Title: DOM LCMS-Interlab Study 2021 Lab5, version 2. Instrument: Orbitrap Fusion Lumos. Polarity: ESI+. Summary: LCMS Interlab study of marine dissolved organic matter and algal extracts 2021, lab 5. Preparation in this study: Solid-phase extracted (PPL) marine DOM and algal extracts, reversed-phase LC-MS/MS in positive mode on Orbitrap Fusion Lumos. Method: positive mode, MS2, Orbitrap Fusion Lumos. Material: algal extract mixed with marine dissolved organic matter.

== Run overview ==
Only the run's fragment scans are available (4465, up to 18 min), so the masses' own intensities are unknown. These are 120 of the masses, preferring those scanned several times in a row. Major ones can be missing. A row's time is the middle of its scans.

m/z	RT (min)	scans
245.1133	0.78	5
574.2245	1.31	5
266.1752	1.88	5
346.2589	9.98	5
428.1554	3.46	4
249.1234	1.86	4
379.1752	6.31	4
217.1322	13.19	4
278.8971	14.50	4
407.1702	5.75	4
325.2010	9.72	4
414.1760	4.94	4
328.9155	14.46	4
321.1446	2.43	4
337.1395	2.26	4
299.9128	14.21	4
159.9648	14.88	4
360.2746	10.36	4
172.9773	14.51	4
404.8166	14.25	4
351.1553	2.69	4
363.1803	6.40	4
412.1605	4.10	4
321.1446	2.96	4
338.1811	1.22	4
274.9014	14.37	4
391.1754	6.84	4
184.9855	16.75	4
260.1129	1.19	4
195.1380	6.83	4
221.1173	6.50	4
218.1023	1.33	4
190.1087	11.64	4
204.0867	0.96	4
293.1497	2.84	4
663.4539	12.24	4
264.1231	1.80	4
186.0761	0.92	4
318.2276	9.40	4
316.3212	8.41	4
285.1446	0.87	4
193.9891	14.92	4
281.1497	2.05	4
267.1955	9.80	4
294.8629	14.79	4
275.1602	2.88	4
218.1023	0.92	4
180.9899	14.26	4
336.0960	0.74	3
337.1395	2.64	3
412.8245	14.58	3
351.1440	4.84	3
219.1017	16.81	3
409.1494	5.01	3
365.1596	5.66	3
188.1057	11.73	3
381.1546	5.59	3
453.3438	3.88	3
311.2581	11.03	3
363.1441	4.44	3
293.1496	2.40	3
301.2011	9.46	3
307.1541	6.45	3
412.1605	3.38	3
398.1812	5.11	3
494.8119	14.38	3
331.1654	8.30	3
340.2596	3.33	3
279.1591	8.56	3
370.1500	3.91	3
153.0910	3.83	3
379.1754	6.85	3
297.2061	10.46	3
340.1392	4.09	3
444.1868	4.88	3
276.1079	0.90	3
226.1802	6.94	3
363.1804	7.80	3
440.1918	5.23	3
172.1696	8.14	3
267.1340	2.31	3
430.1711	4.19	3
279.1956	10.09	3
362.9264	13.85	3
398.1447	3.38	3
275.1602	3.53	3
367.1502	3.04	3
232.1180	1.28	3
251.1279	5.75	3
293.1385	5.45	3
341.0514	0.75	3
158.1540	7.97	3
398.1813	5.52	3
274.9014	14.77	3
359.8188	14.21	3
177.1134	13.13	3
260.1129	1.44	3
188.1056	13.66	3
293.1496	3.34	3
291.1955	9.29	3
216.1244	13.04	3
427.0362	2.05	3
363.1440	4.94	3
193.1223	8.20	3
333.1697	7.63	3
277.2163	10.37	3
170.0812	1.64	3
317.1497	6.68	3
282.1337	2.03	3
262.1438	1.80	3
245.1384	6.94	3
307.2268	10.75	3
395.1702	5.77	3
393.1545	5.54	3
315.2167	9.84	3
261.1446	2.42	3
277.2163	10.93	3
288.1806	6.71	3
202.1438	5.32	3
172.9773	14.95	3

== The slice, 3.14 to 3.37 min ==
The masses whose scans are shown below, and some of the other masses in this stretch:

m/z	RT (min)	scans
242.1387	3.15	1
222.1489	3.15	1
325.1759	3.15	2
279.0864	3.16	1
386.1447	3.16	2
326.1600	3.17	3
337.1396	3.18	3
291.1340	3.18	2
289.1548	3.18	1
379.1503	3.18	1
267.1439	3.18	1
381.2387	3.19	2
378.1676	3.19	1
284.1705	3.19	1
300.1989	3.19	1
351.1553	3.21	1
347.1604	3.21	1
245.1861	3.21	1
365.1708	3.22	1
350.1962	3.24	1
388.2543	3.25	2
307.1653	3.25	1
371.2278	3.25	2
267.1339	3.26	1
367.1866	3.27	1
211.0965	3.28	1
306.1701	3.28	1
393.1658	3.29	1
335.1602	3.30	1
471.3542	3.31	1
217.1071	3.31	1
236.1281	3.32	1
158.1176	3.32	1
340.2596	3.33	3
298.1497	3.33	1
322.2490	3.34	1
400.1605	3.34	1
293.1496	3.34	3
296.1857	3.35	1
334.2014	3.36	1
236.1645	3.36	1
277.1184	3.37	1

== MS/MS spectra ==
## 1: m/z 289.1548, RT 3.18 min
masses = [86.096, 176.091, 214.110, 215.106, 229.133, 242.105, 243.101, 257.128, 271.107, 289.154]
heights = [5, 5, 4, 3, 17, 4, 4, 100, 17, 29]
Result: [M+H]+ of C16H20N2O3; best candidate, uncertain: COC(=O)c1ccc(C)cc1C1=NC(C)(C(C)C)C(=O)N1. Confidence 0.60.
Candidates for C16H20N2O3 [M+H]+, with the chance of each:
COC(=O)c1ccc(C)cc1C1=NC(C)(C(C)C)C(=O)N1, p=0.60
Imazamethabenz methyl (meta), COC(=O)c1cc(C)ccc1C1=NC(C)(C(C)C)C(=O)N1, p=0.16
Rollipyrrole, C=CC1=C(C)C(=O)NC1(C=C1NC(=O)C(CC)=C1C)OC, p=0.06
CCC1=C(C)C(=O)NC1=Cc1[nH]c(C)c(C(=O)OC)c1C, p=0.04
none of these, p=0.14
Annotated peaks:
86.096 C5H12N+
229.133 C14H17N2O+ (loss of C2H4O2)
243.101 C15H15O3+ (loss of CH6N2)
257.128 C15H17N2O2+ (loss of CH4O)
289.154 precursor

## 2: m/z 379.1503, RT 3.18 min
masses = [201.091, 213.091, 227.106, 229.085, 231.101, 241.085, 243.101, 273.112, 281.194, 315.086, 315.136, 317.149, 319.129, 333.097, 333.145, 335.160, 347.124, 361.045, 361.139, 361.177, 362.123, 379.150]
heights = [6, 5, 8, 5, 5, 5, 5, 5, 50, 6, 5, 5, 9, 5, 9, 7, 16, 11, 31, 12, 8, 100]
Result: Best ion formula, uncertain: C18H23N2O7+. Confidence 0.58.
Annotated peaks:
201.091 C13H13O2+
213.091 C14H13O2+
227.106 C15H15O2+
229.085 C14H13O3+
231.101 C14H15O3+
241.085 C15H13O3+
243.101 C15H15O3+
273.112 C16H17O4+
315.086 C17H15O6+
317.149 C17H21N2O4+ (loss of CH2O3)
319.129 C16H19N2O5+ (loss of C2H4O2)
335.160 C17H23N2O5+ (loss of CO2)
347.124 C17H19N2O6+ (loss of CH4O)
361.139 C18H21N2O6+ (loss of H2O)
362.123 C18H20NO7+ (loss of NH3)
379.150 precursor

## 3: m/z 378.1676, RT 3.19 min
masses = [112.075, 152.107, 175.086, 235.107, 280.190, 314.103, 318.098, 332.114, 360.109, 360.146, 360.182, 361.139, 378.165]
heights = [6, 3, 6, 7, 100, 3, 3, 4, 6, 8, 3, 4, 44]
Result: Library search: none. No confident formula. Neutral losses: H3PO4 to 280.190. Fragments with one fitting formula: 112.075 C6H10NO+.

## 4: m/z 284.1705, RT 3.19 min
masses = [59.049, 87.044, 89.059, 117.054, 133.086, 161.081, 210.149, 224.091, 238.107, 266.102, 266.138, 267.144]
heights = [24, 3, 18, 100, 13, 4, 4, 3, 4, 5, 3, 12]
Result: C11H26NO7+; most likely C11H22O7 as [M+NH4]+. No structure assigned. Confidence 0.98.
Candidates for C11H22O7 [M+NH4]+, with the chance of each:
COC(=O)COCCOCCOCCOCCO, p=0.19
none of these, p=0.81
Annotated peaks:
59.049 C3H7O+
89.059 C4H9O2+
117.054 C5H9O3+
133.086 C6H13O3+
267.144 C11H23O7+ (loss of NH3)

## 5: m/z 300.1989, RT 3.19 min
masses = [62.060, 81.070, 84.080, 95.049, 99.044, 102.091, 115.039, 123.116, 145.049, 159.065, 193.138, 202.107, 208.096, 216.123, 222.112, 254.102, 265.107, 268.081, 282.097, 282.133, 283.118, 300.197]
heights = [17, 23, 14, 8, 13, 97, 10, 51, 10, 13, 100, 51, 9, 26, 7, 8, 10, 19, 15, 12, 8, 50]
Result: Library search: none. No confident formula. Fragments with one fitting formula: 123.116 C9H15+, 102.091 C5H12NO+, 99.044 C5H7O2+, 95.049 C6H7O+, 84.080 C5H10N+, 81.070 C6H9+, 62.060 C2H8NO+.

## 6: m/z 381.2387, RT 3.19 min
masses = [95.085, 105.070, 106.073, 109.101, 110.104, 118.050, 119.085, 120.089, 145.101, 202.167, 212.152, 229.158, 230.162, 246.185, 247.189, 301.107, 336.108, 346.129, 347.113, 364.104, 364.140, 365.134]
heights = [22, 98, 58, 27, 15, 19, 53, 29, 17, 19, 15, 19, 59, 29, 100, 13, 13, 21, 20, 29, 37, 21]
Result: Best ion formula, uncertain: C20H33N2O5+. This ion alone may not settle the call. Confidence 0.75.
Annotated peaks:
95.085 C7H11+
105.070 C8H9+
109.101 C8H13+
118.050 C4H8NO3+
119.085 C9H11+
145.101 C11H13+
229.158 C16H21O+
246.185 C16H24NO+

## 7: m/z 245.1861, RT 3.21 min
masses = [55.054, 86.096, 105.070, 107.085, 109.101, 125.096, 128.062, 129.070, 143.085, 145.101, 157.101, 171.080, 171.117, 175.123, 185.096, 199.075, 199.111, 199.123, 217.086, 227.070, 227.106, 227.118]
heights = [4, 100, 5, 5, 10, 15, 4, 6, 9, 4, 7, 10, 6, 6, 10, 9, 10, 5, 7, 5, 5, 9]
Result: [M+H]+ of C12H24N2O3; a weak lead is Leucylleucine, CC(C)CC(N)C(=O)NC(CC(C)C)C(=O)O or something close to it. Confidence 0.55. Class: Carboxylic acids and derivatives.
Candidates for C12H24N2O3 [M+H]+, with the chance of each:
Leucylleucine, CC(C)CC(N)C(=O)NC(CC(C)C)C(=O)O, p=0.15
H-Leu-Ile-OH, CCC(C)C(NC(=O)C(N)CC(C)C)C(=O)O, p=0.04
none of these, p=0.81
Annotated peaks:
55.054 C4H7+
86.096 C5H12N+
105.070 C8H9+
107.085 C8H11+
109.101 C8H13+
125.096 C8H13O+
129.070 C10H9+
145.101 C11H13+
175.123 C11H15N2+

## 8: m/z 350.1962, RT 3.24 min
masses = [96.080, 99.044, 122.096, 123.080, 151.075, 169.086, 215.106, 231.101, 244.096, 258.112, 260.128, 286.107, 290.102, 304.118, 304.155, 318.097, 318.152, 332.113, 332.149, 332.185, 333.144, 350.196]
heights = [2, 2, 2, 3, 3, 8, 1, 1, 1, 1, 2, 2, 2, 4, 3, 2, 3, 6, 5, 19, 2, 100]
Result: Best ion formula, uncertain: C19H28NO5+. Confidence 0.87.
Candidates for C19H27NO5 [M+H]+, with the chance of each:
COc1cc2c(cc1OC)C1CC(O)C(CC(C)C(=O)O)CN1CC2, p=0.14
none of these, p=0.86
Annotated peaks:
96.080 C6H10N+
99.044 C5H7O2+
122.096 C8H12N+
123.080 C8H11O+
151.075 C9H11O2+
169.086 C9H13O3+
215.106 C14H15O2+
231.101 C14H15O3+
260.128 C15H18NO3+ (loss of C4H10O2)
304.155 C17H22NO4+ (loss of C2H6O)
332.185 C19H26NO4+ (loss of H2O)
350.196 precursor

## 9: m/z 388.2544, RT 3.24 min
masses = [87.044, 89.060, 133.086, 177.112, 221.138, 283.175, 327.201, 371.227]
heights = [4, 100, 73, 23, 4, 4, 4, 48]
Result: [M+NH4]+ of C16H34O9: Octaethylene glycol, OCCOCCOCCOCCOCCOCCOCCOCCO. Confidence 0.92.
Candidates for C16H34O9 [M+NH4]+, with the chance of each:
Octaethylene glycol, OCCOCCOCCOCCOCCOCCOCCOCCO, p=0.92
none of these, p=0.08
Annotated peaks:
89.060 C4H9O2+ (*CCOCCO)
133.086 C6H13O3+ (*CCOCCOCCO)
177.112 C8H17O4+ (*CCOCCOCCOCCO)
371.227 C16H35O9+ (loss of NH3)

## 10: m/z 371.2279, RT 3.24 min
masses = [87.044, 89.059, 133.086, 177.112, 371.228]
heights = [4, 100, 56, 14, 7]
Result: Appears at about the same time as scan 9, and the two masses fit one molecule, C16H34O9, as [M+NH4]+ there and [M+H]+ here. The ion is then C16H35O9+.
Annotated peaks:
89.059 C4H9O2+
133.086 C6H13O3+
177.112 C8H17O4+
371.228 precursor

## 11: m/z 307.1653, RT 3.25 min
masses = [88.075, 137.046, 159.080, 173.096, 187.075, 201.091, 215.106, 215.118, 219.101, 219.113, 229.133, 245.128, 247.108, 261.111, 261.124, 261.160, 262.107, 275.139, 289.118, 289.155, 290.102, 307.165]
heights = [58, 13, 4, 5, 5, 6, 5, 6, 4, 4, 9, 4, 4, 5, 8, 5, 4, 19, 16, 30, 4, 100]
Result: The ion is C16H23N2O4+. Confidence 0.99.
Annotated peaks:
88.075 C4H10NO+
159.080 C11H11O+
173.096 C12H13O+
187.075 C12H11O2+
201.091 C13H13O2+
215.106 C14H15O2+ (loss of C2H8N2O2)
215.118 C13H15N2O+ (loss of C3H8O3)
219.101 C13H15O3+ (loss of C3H8N2O)
219.113 C12H15N2O2+ (loss of C4H8O2)
229.133 C14H17N2O+ (loss of C2H6O3)
245.128 C14H17N2O2+ (loss of C2H6O2)
247.108 C13H15N2O3+ (loss of C3H8O)
261.111 C15H17O4+ (loss of CH6N2)
261.124 C14H17N2O3+ (loss of C2H6O)
261.160 C15H21N2O2+ (loss of CH2O2)
262.107 C14H16NO4+ (loss of C2H7N)
275.139 C15H19N2O3+ (loss of CH4O)
289.155 C16H21N2O3+ (loss of H2O)
307.165 precursor

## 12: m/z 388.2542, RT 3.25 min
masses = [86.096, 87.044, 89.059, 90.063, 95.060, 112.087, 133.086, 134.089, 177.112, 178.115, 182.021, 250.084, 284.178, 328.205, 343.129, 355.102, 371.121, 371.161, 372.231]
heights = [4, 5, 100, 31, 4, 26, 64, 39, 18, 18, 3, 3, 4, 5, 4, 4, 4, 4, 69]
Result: [M+NH4]+ of C16H34O9, probably Octaethylene glycol, OCCOCCOCCOCCOCCOCCOCCOCCO. Much of the strong signal is not assigned to this ion.

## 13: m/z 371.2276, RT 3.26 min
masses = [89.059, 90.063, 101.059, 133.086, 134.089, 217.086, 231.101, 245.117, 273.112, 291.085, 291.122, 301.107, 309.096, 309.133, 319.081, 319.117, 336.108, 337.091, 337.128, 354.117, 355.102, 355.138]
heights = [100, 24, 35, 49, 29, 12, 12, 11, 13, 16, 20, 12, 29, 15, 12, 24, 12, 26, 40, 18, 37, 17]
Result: Appears at about the same time as scan 9, and together they fit one molecule, C16H34O9, as [M+NH4]+ there and [M+H]+ here. So this ion is probably C16H35O9+.

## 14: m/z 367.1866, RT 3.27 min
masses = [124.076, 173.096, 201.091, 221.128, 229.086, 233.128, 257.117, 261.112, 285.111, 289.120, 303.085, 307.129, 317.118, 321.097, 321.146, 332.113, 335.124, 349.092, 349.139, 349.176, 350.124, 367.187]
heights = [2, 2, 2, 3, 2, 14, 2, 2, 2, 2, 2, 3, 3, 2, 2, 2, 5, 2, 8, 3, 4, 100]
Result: The ion is C18H27N2O6+. This ion alone may not settle the call. Confidence 0.96.
Annotated peaks:
124.076 C7H10NO+
173.096 C12H13O+
201.091 C13H13O2+
221.128 C12H17N2O2+
233.128 C13H17N2O2+
257.117 C16H17O3+
261.112 C15H17O4+
285.111 C17H17O4+
349.176 C18H25N2O5+ (loss of H2O)
367.187 precursor

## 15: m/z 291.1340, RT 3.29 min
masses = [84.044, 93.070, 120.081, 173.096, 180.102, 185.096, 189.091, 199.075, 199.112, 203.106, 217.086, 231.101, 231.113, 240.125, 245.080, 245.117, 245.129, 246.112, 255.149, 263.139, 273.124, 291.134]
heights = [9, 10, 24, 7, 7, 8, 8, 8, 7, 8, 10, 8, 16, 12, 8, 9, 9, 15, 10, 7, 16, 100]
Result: The ion is C15H19N2O4+. Confidence 1.00.
Annotated peaks:
84.044 C4H6NO+
93.070 C7H9+
120.081 C8H10N+
173.096 C12H13O+
180.102 C10H14NO2+
185.096 C13H13O+
189.091 C12H13O2+
199.075 C13H11O2+ (loss of C2H8N2O2)
199.112 C14H15O+ (loss of CH4N2O3)
203.106 C13H15O2+ (loss of C2H4N2O2)
217.086 C13H13O3+ (loss of C2H6N2O)
231.101 C14H15O3+ (loss of CH4N2O)
231.113 C13H15N2O2+ (loss of C2H4O2)
245.080 C14H13O4+ (loss of CH6N2)
245.129 C14H17N2O2+ (loss of CH2O2)
246.112 C14H16NO3+ (loss of CH3NO)
263.139 C14H19N2O3+ (loss of CO)
273.124 C15H17N2O3+ (loss of H2O)
291.134 precursor

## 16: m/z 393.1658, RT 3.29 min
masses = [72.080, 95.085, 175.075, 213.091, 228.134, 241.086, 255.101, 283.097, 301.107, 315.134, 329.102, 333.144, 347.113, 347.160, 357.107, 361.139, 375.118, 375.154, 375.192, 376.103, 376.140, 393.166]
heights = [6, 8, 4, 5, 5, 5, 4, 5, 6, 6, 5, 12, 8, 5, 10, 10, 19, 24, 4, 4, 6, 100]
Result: Best ion formula, uncertain: C19H25N2O7+. This scan alone may not settle the call. Confidence 0.80.
Annotated peaks:
72.080 C4H10N+
95.085 C7H11+
175.075 C11H11O2+
213.091 C14H13O2+
241.086 C15H13O3+
255.101 C16H15O3+
283.097 C17H15O4+
301.107 C17H17O5+ (loss of C2H8N2O2)
315.134 C17H19N2O4+ (loss of C2H6O3)
329.102 C18H17O6+
333.144 C17H21N2O5+ (loss of C2H4O2)
347.160 C18H23N2O5+ (loss of CH2O2)
361.139 C18H21N2O6+ (loss of CH4O)
375.154 C19H23N2O6+ (loss of H2O)
393.166 precursor

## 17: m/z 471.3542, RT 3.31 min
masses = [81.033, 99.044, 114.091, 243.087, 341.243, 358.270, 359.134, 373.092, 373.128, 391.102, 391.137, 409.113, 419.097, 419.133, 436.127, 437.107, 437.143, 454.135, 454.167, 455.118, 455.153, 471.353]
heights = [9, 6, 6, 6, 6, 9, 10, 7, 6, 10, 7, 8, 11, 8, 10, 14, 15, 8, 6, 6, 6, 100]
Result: Best ion formula, uncertain: C24H47N4O5+. This spectrum alone may not be enough to confirm it.

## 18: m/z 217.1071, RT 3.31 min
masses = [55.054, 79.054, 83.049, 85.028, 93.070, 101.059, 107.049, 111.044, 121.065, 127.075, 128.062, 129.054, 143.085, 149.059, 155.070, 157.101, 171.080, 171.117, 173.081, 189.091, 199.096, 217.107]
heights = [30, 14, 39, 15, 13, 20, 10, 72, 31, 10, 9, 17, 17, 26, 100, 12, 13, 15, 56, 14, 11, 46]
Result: [M+H]+ of C10H16O5; best candidate, uncertain: Lactone G (AA-DEG), O=C1CCCCC(=O)OCCOCCO1. Confidence 0.50.
Candidates, with the chance of each:
Lactone G (AA-DEG), O=C1CCCCC(=O)OCCOCCO1 as [M+H]+, p=0.50
bis(2-hydroxyethyl) hexanedioate, O=C(CCCCC(=O)OCCO)OCCO as [M+H-H2O]+, p=0.22
none of these, p=0.28
Annotated peaks:
55.054 C4H7+
79.054 C6H7+
83.049 C5H7O+
85.028 C4H5O2+
93.070 C7H9+
101.059 C5H9O2+
107.049 C7H7O+
111.044 C6H7O2+
121.065 C8H9O+
127.075 C7H11O2+ (loss of C3H6O3)
129.054 C6H9O3+ (loss of C4H8O2)
149.059 C9H9O2+
155.070 C8H11O3+ (loss of C2H6O2)
173.081 C8H13O4+ (loss of C2H4O)
199.096 C10H15O4+ (loss of H2O)
217.107 precursor

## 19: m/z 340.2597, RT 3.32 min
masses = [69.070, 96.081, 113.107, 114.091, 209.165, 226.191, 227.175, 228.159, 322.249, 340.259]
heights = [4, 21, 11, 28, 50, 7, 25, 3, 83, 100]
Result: [M+H]+ of C18H33N3O3, probably O=C1CCCCCNC(=O)CCCCCNC(=O)CCCCCN1. Confidence 0.75. Class: Lactams.
Candidates for C18H33N3O3 [M+H]+, with the chance of each:
O=C1CCCCCNC(=O)CCCCCNC(=O)CCCCCN1, p=0.75
none of these, p=0.25
Annotated peaks:
69.070 C5H9+
96.081 C6H10N+
113.107 C6H13N2+
114.091 C6H12NO+
209.165 C12H21N2O+
226.191 C12H24N3O+
227.175 C12H23N2O2+
322.249 C18H32N3O2+ (loss of H2O)
340.259 precursor

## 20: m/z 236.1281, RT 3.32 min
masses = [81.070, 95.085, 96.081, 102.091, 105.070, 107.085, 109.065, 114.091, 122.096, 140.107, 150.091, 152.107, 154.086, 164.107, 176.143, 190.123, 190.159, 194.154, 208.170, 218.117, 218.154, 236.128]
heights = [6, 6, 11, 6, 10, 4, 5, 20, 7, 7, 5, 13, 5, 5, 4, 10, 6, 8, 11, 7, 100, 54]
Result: The ion is C13H18NO3+.

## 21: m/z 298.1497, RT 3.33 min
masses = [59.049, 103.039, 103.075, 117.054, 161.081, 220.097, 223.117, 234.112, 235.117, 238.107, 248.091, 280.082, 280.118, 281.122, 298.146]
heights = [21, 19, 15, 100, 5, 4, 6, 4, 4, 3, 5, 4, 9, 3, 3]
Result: [M+NH4]+ of C11H20O8; best candidate, uncertain: COC(=O)COCCOCCOCCOCC(=O)O. Confidence 0.54.
Candidates for C11H20O8 [M+NH4]+, with the chance of each:
COC(=O)COCCOCCOCCOCC(=O)O, p=0.54
none of these, p=0.46
Annotated peaks:
59.049 C3H7O+
103.039 C4H7O3+
103.075 C5H11O2+
117.054 C5H9O3+
161.081 C7H13O4+
223.117 C9H19O6+ (loss of C2H5NO2)
235.117 C10H19O6+ (loss of CH5NO2)
298.146 precursor

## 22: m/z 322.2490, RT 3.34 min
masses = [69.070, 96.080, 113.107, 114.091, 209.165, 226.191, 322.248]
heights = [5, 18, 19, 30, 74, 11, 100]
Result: Comes out with scan 19, and together they fit one molecule, C18H33N3O3, as [M+H]+ there and [M+H-H2O]+ here. So this ion is probably C18H32N3O2+.
Annotated peaks:
69.070 C5H9+
96.080 C6H10N+
113.107 C6H13N2+
114.091 C6H12NO+
209.165 C12H21N2O+
226.191 C12H24N3O+ (loss of C6H8O)
322.248 precursor

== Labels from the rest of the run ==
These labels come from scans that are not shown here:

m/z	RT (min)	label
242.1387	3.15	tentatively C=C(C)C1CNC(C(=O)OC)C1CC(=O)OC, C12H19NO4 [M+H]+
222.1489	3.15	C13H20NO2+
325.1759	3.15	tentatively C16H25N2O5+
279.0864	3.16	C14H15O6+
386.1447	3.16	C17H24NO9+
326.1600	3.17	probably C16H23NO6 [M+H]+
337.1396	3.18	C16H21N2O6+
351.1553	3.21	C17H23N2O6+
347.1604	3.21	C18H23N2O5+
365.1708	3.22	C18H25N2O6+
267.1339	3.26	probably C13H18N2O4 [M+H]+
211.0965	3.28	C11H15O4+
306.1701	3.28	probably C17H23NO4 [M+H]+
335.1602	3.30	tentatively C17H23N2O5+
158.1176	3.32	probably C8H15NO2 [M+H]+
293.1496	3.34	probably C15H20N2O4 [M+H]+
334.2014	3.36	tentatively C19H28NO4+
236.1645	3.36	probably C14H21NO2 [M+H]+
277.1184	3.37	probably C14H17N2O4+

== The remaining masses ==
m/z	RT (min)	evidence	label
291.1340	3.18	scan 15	C15H19N2O4+
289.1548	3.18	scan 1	tentatively COC(=O)c1ccc(C)cc1C1=NC(C)(C(C)C)C(=O)N1, C16H20N2O3 [M+H]+
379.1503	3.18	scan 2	tentatively C18H23N2O7+
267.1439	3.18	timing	probably [M+H]+ of the molecule that gives 284.1705 (C11H22O7)
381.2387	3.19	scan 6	tentatively C20H33N2O5+
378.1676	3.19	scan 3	no label
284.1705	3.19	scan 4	probably C11H22O7 [M+NH4]+
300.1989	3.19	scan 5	no label
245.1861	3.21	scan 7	tentatively Leucylleucine or an isomer, C12H24N2O3 [M+H]+
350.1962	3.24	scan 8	tentatively C19H28NO5+
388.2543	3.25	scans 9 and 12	Octaethylene glycol, C16H34O9 [M+NH4]+, usually a lab contaminant
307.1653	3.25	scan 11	C16H23N2O4+
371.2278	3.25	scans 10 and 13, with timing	probably [M+H]+ of the molecule that gives 388.2543 (Octaethylene glycol), usually a lab contaminant
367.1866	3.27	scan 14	probably C18H27N2O6+
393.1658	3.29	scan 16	tentatively C19H25N2O7+
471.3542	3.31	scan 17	tentatively C24H47N4O5+
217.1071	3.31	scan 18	tentatively Lactone G (AA-DEG), C10H16O5 [M+H]+, usually a lab contaminant
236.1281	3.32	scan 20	probably C13H18NO3+
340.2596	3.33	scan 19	likely O=C1CCCCCNC(=O)CCCCCNC(=O)CCCCCN1, C18H33N3O3 [M+H]+, usually a lab contaminant
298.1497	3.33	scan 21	tentatively COC(=O)COCCOCCOCCOCC(=O)O, C11H20O8 [M+NH4]+, usually a lab contaminant
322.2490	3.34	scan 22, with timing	probably [M+H-H2O]+ of the molecule that gives 340.2596 (likely O=C1CCCCCNC(=O)CCCCCNC(=O)CCCCCN1), usually a lab contaminant
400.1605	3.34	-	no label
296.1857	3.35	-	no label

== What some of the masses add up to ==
- At 3.19 min, 2 masses probably come from one molecule, C11H22O7: 284.1705 [M+NH4]+ and 267.1439 [M+H]+.
- At 3.25 min, 2 masses probably come from one molecule, Octaethylene glycol (C16H34O9), usually a lab contaminant: 388.2543 [M+NH4]+ and 371.2278 [M+H]+.
- At 3.33 min, 2 masses probably come from one molecule, likely O=C1CCCCCNC(=O)CCCCCNC(=O)CCCCCN1 (C18H33N3O3), usually a lab contaminant: 340.2596 [M+H]+ and 322.2490 [M+H-H2O]+.